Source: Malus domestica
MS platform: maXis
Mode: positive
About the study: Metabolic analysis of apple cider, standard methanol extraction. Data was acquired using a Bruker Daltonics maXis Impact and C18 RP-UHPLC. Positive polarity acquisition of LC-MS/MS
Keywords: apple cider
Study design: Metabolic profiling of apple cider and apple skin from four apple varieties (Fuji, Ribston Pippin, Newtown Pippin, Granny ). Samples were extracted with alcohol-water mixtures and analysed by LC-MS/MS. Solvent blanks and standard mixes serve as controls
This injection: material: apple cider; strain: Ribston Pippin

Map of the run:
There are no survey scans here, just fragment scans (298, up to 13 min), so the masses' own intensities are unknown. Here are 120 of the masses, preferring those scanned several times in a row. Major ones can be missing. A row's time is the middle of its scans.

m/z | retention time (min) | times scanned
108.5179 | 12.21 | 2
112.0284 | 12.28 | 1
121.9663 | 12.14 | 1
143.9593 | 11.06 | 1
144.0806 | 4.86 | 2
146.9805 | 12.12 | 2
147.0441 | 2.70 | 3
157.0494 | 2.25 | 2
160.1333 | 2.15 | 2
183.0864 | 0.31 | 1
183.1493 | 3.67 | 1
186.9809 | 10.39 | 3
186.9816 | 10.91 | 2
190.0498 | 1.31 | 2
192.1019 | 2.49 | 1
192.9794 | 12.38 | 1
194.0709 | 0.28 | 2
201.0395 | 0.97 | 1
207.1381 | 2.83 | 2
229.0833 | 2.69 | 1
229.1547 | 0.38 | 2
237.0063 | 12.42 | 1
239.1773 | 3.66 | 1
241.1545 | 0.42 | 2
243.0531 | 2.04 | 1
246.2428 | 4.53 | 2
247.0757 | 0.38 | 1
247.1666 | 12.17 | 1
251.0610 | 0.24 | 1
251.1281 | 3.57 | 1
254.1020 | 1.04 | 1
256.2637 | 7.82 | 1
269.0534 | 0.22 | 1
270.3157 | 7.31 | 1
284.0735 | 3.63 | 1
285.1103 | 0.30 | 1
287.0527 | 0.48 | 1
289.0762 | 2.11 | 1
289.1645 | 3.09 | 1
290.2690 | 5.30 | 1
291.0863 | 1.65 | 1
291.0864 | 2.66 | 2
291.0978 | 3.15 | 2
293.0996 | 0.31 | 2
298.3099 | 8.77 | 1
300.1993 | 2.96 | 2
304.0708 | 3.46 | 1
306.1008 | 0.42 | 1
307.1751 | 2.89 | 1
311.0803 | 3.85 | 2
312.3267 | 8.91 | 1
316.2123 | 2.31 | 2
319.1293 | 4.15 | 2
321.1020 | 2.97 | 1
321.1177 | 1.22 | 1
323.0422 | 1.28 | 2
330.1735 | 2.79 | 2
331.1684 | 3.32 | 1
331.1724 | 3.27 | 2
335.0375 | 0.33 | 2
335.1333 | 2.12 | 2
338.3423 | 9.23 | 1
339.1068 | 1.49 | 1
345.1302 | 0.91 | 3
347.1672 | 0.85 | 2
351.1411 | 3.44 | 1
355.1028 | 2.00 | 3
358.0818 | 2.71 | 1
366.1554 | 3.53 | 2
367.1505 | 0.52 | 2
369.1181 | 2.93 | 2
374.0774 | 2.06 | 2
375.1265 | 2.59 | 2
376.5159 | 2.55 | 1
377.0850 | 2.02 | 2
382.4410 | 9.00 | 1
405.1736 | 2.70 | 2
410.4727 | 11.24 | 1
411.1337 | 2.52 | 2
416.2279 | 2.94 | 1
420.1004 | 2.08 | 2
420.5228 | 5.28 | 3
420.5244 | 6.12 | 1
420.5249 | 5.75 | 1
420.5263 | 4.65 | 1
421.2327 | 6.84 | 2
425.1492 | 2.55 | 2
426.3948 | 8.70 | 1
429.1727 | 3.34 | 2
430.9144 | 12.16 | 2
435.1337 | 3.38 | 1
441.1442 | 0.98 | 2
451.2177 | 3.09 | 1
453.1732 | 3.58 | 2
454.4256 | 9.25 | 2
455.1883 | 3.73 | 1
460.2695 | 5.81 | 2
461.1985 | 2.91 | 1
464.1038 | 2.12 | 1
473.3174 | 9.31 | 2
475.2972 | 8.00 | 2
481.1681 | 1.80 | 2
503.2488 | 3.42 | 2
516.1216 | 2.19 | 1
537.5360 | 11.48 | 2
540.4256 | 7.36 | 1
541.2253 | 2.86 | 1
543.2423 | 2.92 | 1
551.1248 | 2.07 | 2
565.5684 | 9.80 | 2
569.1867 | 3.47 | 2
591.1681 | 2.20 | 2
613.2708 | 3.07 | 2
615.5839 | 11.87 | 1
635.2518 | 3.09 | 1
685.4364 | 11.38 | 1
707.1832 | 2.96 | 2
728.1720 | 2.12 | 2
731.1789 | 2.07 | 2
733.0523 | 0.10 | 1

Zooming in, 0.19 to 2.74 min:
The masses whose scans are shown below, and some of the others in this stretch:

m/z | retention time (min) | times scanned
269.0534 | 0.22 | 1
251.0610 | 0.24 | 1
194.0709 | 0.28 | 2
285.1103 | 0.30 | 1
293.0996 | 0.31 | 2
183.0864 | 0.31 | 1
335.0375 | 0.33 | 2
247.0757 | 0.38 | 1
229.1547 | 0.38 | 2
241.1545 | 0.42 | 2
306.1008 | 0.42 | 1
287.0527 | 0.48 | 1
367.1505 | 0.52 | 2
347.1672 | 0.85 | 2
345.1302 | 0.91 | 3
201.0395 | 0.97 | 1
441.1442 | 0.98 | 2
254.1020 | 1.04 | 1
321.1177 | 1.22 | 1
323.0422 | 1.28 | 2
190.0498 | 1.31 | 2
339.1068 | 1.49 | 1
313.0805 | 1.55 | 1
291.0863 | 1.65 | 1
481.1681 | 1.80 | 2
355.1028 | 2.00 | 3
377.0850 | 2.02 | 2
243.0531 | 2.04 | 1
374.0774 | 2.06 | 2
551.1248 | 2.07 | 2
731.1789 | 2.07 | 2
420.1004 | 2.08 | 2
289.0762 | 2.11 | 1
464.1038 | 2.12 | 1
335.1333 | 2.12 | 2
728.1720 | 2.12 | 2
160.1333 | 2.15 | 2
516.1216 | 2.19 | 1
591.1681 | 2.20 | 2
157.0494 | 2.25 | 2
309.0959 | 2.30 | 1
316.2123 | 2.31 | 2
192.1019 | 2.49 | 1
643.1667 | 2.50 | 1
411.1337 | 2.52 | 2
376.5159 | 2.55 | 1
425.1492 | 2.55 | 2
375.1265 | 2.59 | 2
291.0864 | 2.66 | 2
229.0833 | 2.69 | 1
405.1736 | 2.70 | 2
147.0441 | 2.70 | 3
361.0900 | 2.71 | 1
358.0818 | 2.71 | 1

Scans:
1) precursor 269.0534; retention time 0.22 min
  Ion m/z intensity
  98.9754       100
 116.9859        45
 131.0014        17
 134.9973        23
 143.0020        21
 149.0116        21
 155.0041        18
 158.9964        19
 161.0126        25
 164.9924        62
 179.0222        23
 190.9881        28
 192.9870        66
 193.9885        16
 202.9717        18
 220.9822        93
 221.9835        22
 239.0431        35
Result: Likely calcium adduct ion: CaC6H14N4O4Na+. (p = 0.57)

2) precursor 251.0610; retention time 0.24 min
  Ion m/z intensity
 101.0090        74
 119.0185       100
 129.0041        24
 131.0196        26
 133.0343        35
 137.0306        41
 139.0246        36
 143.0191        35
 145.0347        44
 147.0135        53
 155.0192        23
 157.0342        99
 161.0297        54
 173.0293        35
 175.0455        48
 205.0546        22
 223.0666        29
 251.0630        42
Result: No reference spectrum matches. No formula scored well. Neutral losses: CO to 223.0666, CH2O2 to 205.0546, C5H8O4 to 119.0185.

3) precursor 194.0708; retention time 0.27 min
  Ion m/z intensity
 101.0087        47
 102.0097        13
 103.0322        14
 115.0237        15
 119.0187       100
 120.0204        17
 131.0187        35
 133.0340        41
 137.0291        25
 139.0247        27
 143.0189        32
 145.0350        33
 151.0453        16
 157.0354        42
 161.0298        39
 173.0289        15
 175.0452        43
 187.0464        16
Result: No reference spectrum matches. No formula scored well.

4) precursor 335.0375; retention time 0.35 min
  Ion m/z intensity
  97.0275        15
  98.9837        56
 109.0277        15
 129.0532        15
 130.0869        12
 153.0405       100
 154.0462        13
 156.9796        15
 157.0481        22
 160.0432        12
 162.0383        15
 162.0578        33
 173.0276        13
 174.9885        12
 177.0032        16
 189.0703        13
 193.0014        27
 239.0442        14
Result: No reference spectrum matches. No formula scored well. Low-mass fragments fit 130.0869 C6H12NO2+.

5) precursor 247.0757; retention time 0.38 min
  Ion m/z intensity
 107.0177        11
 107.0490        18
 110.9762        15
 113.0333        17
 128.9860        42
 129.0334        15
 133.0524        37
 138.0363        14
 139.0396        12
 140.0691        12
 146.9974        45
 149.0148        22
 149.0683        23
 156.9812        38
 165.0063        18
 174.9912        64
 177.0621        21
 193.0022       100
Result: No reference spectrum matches. No formula scored well. Low-mass fragments fit 139.0396 C7H7O3+, 107.0490 C7H7O+.

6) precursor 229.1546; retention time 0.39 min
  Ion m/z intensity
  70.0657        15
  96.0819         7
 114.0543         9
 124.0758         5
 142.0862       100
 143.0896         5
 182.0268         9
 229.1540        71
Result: Tentatively Tmap, CC(C(=O)N1CCCC1C(=O)[O-])[N+](C)(C)C (C11H21N2O3, [M]+). This scan alone may not settle the call. (p = 0.63).
Structure candidates for C11H20N2O3 [M]+, most likely first:
  Tmap, CC(C(=O)N1CCCC1C(=O)[O-])[N+](C)(C)C 63%
  something else 37%
Peaks:
  229.1540 C11H21N2O3+ (precursor)
  142.0862 C7H12NO2+ (C4H9NO lost)
  124.0758 C7H10NO+ (C4H11NO2 lost)
  114.0543 C5H8NO2+ (C6H13NO lost)
  70.0657 C4H8N+ (C7H13NO3 lost)

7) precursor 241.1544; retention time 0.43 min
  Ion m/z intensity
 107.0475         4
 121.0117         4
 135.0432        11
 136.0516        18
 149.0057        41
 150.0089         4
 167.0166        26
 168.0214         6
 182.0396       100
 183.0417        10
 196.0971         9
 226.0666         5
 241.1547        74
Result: The ion is C12H21N2O3+. This scan alone may not settle the call. Much of the strong signal is not assigned to this ion.

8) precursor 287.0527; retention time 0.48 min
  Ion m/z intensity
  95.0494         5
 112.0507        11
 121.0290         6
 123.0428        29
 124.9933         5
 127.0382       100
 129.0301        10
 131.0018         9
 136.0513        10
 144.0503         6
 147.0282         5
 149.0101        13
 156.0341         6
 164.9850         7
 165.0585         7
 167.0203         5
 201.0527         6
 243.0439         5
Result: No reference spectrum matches. No formula scored well. Low-mass fragments fit 112.0507 C4H6N3O+, 95.0494 C6H7O+.

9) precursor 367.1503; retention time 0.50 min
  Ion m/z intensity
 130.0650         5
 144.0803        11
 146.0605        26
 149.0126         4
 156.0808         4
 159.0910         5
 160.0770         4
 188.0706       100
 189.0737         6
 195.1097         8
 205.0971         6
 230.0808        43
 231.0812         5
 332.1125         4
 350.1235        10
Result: Ion C17H23N2O7+, likely [M+H]+ of C17H22N2O7; structure open. (p = 0.97).
Structure candidates for C17H22N2O7 [M+H]+, most likely first:
  Tryptophan 2-C-mannoside, NC(Cc1c(C2OC(CO)C(O)C(O)C2O)[nH]c2ccccc12)C(=O)O 29%
  1-beta-D-Glucopyranosyl-L-tryptophan, NC(Cc1cn(C2OC(CO)C(O)C(O)C2O)c2ccccc12)C(=O)O 9%
  NC(Cc1c[nH]c2ccccc12)C(=O)OC1C(O)OC(CO)C(O)C1O 4%
  something else 58%
Peaks:
  350.1235 C17H20NO7+ (NH3 lost)
  332.1125 C17H18NO6+ (H2O + NH3 lost)
  230.0808 C13H12NO3+ (C4H11NO4 lost)
  205.0971 C11H13N2O2+ (C6H10O5 lost)
  188.0706 C11H10NO2+ (C6H13NO5 lost)
  159.0910 C10H11N2+
  156.0808 C11H10N+
  146.0605 C9H8NO+
  144.0803 C10H10N+
  130.0650 C9H8N+

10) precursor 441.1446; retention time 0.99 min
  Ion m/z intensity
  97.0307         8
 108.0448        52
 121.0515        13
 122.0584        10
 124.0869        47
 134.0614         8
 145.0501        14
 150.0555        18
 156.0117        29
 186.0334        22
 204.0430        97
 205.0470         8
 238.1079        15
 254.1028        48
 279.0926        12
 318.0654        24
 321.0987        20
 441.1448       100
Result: Likely Cc1cc(C)nc(NS(=O)(=O)c2ccc(NC3OC(CO)C(O)C(O)C3O)cc2)n1 (C18H24N4O7S, [M+H]+). (p = 0.75). Likely class: Benzene and substituted derivatives.
Structure candidates for C18H24N4O7S [M+H]+, most likely first:
  Cc1cc(C)nc(NS(=O)(=O)c2ccc(NC3OC(CO)C(O)C(O)C3O)cc2)n1 75%
  something else 25%
Peaks:
  441.1448 C18H25N4O7S+ (precursor)
  321.0987 C17H13N4O3+
  318.0654 C12H16NO7S+ (piece *S(=O)(=O)c1ccc(NC2OC(CO)C(O)C(O)C2O)cc1)
  279.0926 C14H17NO3S+•
  254.1028 C12H16NO5+ (piece *c1ccc(NC2OC(CO)C(O)C(O)C2O)cc1)
  238.1079 C12H16NO4+
  156.0117 C6H6NO2S+
  150.0555 C8H8NO2+
  124.0869 C6H10N3+ (piece *Nc1nc(C)cc(C)n1)
  121.0515 C5H5N4+
  108.0448 C6H6NO+

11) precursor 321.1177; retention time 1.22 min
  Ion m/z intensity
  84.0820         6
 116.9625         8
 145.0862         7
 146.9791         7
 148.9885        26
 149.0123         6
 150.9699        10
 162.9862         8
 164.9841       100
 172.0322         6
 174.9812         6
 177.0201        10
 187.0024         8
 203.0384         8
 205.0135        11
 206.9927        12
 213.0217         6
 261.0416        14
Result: Ion formula probably C13H21O9+. Another ion of the same compound would help confirm this. Much of the strong signal is not assigned to this ion.

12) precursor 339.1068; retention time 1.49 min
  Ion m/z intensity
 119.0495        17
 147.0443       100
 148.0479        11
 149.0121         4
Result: Ion C16H19O8+, likely [M+H]+ of C16H18O8; structure open. This scan alone may not settle the call. (p = 0.74).
Peaks:
  147.0443 C9H7O2+ (C7H12O6 lost)
  119.0495 C8H7O+

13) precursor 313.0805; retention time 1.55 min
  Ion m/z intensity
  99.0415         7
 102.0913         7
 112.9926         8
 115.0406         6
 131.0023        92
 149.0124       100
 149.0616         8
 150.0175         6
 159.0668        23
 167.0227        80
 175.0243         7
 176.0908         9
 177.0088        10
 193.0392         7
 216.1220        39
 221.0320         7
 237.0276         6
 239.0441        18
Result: Reads as metal adduct ion. (p = 0.83)

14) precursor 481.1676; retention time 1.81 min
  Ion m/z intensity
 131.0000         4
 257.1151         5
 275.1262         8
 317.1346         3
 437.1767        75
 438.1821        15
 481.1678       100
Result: Ion C21H30NaO11+, likely [M+Na]+ of C21H30O11; structure open.

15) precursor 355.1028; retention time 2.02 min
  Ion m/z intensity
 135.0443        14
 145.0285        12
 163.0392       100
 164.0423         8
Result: C16H18O9, seen as [M+H]+. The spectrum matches Chlorogenic Acid, O=C(C=Cc1ccc(O)c(O)c1)OC1CC(O)(C(=O)O)CC(O)C1O (MSI level 2). The isomer Cryptochlorogenic acid (O=C(C=Cc1ccc(O)c(O)c1)OC1C(O)CC(O)(C(=O)O)CC1O) fits about as well. Class: Organooxygen compounds.
Peaks:
  163.0392 C9H7O3+ (C7H12O6 lost)
  145.0285 C9H5O2+
  135.0443 C8H7O2+

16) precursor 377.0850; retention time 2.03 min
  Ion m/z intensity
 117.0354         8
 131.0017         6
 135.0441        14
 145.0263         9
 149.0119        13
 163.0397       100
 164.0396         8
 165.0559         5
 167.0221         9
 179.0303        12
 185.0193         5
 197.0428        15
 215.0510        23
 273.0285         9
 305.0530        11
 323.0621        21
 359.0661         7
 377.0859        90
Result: Elutes with scan 15, and together they fit one molecule, C16H18O9, as [M+H]+ there and [M+Na]+ here. Tentatively Chlorogenic Acid, O=C(C=Cc1ccc(O)c(O)c1)OC1CC(O)(C(=O)O)CC(O)C1O (C16H18O9, [M+Na]+). (p = 0.69). Likely class: Organooxygen compounds. This scan alone may not settle the call.
Structure candidates for C16H18O9 [M+Na]+, most likely first:
  Chlorogenic Acid, O=C(C=Cc1ccc(O)c(O)c1)OC1CC(O)(C(=O)O)CC(O)C1O 69%
  Cryptochlorogenic acid, O=C(C=Cc1ccc(O)c(O)c1)OC1C(O)CC(O)(C(=O)O)CC1O 5%
  1-Caffeoylquinic acid, O=C(C=Cc1ccc(O)c(O)c1)OC1(C(=O)O)CC(O)C(O)C(O)C1 3%
  something else 23%
Peaks:
  377.0859 C16H18NaO9+ (precursor)
  197.0428 C7H10NaO5+ (C9H8O4 lost)
  163.0397 C9H7O3+
  145.0263 C7H6NaO2+
  135.0441 C8H7O2+

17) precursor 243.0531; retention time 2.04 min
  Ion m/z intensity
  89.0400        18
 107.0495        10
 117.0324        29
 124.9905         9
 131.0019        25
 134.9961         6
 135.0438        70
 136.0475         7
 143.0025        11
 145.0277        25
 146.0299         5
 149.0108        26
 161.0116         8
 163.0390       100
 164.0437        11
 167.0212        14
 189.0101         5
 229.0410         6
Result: Likely calcium adduct ion: CaC7H13N3O4+. (p = 0.68)

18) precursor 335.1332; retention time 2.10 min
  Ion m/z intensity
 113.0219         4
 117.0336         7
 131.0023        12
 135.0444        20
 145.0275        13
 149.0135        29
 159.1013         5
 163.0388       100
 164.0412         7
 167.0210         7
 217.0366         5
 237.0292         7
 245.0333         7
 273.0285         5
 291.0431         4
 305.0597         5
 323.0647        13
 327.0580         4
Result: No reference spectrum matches. Tentative formulas, best first: C14H23O9+ 0.17.

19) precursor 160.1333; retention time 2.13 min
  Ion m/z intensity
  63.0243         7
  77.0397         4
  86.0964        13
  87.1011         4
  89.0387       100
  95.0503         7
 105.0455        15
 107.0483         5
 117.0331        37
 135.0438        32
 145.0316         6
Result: Ion formula probably C8H18NO2+. Much of the strong signal is not assigned to this ion.

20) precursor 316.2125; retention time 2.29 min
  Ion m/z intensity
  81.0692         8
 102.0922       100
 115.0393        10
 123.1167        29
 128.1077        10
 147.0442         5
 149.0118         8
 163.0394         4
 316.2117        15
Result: Ion C16H30NO5+, likely [M+H]+ of C16H29NO5; structure open. (p = 0.86). Likely class: Fatty Acyls.
Structure candidates for C16H29NO5 [M+H]+, most likely first:
  COC(=O)CCC(=O)OCCN1C(C)(C)CC(O)CC1(C)C 21%
  COC(=O)CCC(=O)OC1CC(C)(C)N(CCO)C(C)(C)C1 (in silico) 6%
  something else 73%
Peaks:
  316.2117 C16H30NO5+ (precursor)
  163.0394 C9H7O3+
  147.0442 C9H7O2+
  128.1077 C7H14NO+ (C9H16O4 lost)
  123.1167 C9H15+ (C7H15NO5 lost)
  115.0393 C5H7O3+
  102.0922 C5H12NO+
  81.0692 C6H9+

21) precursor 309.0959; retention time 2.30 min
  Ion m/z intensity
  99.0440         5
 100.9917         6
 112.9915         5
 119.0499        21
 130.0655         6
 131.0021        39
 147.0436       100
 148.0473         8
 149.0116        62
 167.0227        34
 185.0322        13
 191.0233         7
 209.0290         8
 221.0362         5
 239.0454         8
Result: Ion formula probably C15H17O7+. Much of the strong signal is not assigned to this ion.

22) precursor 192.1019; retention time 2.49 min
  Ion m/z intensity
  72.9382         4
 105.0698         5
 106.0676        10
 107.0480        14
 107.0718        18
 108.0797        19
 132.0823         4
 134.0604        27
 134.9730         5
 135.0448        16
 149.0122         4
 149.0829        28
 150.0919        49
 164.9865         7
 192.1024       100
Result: Ion formula probably C11H14NO2+. This spectrum alone may not be enough to confirm it. (p = 0.84).
Peaks:
  192.1024 C11H14NO2+ (precursor)
  150.0919 C9H12NO+ (C2H2O lost)
  149.0829 C9H11NO+•
  135.0448 C8H7O2+ (C3H7N lost)
  134.0604 C8H8NO+ (C3H6O lost)
  105.0698 C8H9+ (C3H5NO2 lost)

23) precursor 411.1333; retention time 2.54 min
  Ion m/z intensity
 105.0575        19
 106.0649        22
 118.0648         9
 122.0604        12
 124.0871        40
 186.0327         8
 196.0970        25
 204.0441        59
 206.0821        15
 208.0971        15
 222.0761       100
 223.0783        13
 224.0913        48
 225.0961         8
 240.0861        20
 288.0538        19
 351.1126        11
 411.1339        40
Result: Ion C17H23N4O6S+, likely [M+H]+ of C17H22N4O6S; structure open. (p = 0.81).
Structure candidates for C17H22N4O6S [M+H]+, most likely first:
  Cc1cc(C)nc(NS(=O)(=O)c2ccc(NCC(=O)C(O)C(O)CO)cc2)n1 (in silico) 11%
  something else 89%
Peaks:
  411.1339 C17H23N4O6S+ (precursor)
  351.1126 C15H19N4O4S+ (C2H4O2 lost)
  288.0538 C11H14NO6S+ (C6H9N3 lost)
  240.0861 C11H14NO5+ (C6H9N3OS lost)
  224.0913 C11H14NO4+ (C6H9N3O2S lost)
  222.0761 C11H12NO4+ (C6H11N3O2S lost)
  208.0971 C11H14NO3+
  206.0821 C11H12NO3+
  196.0970 C10H14NO3+
  186.0327 C6H8N3O2S+
  124.0871 C6H10N3+
  122.0604 C7H8NO+
  118.0648 C8H8N+
  106.0649 C7H8N+
  105.0575 C7H7N+•

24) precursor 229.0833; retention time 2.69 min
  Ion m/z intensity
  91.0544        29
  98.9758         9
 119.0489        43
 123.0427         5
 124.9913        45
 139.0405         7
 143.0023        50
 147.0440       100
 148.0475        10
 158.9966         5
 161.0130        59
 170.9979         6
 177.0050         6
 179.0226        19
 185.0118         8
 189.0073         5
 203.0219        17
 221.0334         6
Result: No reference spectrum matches. No formula scored well. Low-mass fragments fit 119.0489 C8H7O+, 91.0544 C7H7+. Possible markers: 91.0544 (benzyl or tropylium).

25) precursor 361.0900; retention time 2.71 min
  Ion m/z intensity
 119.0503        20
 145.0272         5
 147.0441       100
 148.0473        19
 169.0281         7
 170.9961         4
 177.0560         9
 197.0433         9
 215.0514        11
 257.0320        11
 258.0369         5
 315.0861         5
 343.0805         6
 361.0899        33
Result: [M+Na]+ of C16H18O8; a weak lead is O=C(C=Cc1ccc(O)cc1)OC1CC(O)(C(=O)O)CC(O)C1O or something close to it. This scan alone may not settle the call. (p = 0.68).
Structure candidates for C16H18O8 [M+Na]+, most likely first:
  O=C(C=Cc1ccc(O)cc1)OC1CC(O)(C(=O)O)CC(O)C1O 36%
  4-P-Coumaroylquinic acid, O=C(C=Cc1ccc(O)cc1)OC1C(O)CC(O)(C(=O)O)CC1O 10%
  O=C(C=Cc1ccc(O)cc1)OC(=O)C1(O)CC(O)C(O)C(O)C1 3%
  something else 51%
Peaks:
  361.0899 C16H18NaO8+ (precursor)
  343.0805 C16H16NaO7+ (H2O lost)
  197.0433 C7H10NaO5+ (C9H8O3 lost)
  147.0441 C9H7O2+
  119.0503 C8H7O+

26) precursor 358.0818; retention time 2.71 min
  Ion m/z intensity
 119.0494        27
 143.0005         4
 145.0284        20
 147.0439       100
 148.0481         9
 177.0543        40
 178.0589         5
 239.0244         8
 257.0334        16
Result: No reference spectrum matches. No formula scored well.

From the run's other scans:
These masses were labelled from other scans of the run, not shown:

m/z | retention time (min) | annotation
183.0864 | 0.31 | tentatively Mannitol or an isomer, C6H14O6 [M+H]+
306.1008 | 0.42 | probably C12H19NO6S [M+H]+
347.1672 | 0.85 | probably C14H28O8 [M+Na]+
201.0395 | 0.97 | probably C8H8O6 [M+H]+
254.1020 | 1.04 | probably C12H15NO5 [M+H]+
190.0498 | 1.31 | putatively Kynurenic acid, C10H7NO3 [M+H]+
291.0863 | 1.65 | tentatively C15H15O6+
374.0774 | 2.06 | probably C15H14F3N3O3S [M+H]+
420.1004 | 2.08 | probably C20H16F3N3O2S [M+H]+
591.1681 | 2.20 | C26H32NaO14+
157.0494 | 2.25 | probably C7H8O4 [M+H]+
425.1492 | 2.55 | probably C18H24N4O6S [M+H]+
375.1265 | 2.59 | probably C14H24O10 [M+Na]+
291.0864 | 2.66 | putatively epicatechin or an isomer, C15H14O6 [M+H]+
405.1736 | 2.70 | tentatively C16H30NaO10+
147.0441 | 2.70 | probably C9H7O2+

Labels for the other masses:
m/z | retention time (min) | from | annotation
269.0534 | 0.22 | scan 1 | probably a calcium adduct ion
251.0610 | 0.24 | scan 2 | unknown
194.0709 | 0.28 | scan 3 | unknown
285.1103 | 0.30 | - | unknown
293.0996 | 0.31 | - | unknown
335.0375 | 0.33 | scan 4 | unknown
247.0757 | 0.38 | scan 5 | unknown
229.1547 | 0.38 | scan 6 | tentatively Tmap, C11H21N2O3 [M]+
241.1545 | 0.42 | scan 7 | probably C12H21N2O3+ (the spectrum may be mixed)
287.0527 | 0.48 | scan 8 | unknown
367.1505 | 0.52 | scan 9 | probably C17H22N2O7 [M+H]+
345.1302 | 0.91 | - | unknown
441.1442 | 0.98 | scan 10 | likely Cc1cc(C)nc(NS(=O)(=O)c2ccc(NC3OC(CO)C(O)C(O)C3O)cc2)n1, C18H24N4O7S [M+H]+
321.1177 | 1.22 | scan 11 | tentatively C13H21O9+ (the spectrum may be mixed)
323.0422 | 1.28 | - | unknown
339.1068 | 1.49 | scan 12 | probably C16H18O8 [M+H]+
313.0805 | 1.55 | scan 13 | probably a metal adduct ion
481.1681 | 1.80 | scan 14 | probably C21H30O11 [M+Na]+
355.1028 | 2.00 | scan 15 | putatively Chlorogenic Acid or an isomer, C16H18O9 [M+H]+
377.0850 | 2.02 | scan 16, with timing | probably [M+Na]+ of the molecule that gives 355.1028 (putatively Chlorogenic Acid or an isomer)
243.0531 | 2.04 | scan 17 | probably a calcium adduct ion
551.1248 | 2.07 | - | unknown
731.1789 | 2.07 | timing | probably [2M+Na]+ of the molecule that gives 355.1028 (putatively Chlorogenic Acid or an isomer)
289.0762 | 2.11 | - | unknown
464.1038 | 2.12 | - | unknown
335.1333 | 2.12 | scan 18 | unknown
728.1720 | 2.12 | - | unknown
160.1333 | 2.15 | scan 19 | tentatively C8H18NO2+ (the spectrum may be mixed)
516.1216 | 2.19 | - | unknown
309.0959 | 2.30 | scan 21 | tentatively C15H17O7+ (the spectrum may be mixed)
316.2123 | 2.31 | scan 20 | probably C16H29NO5 [M+H]+
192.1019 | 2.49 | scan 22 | tentatively C11H14NO2+
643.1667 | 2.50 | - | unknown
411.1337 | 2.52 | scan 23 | probably C17H22N4O6S [M+H]+
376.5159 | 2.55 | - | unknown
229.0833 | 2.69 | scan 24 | unknown
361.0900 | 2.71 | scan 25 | tentatively O=C(C=Cc1ccc(O)cc1)OC1CC(O)(C(=O)O)CC(O)C1O or an isomer, C16H18O8 [M+Na]+
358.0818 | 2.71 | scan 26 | unknown

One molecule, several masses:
- At 2.00 min, 3 masses probably come from one molecule, putatively Chlorogenic Acid or an isomer (C16H18O9): 355.1028 [M+H]+, 377.0850 [M+Na]+ and 731.1789 [2M+Na]+.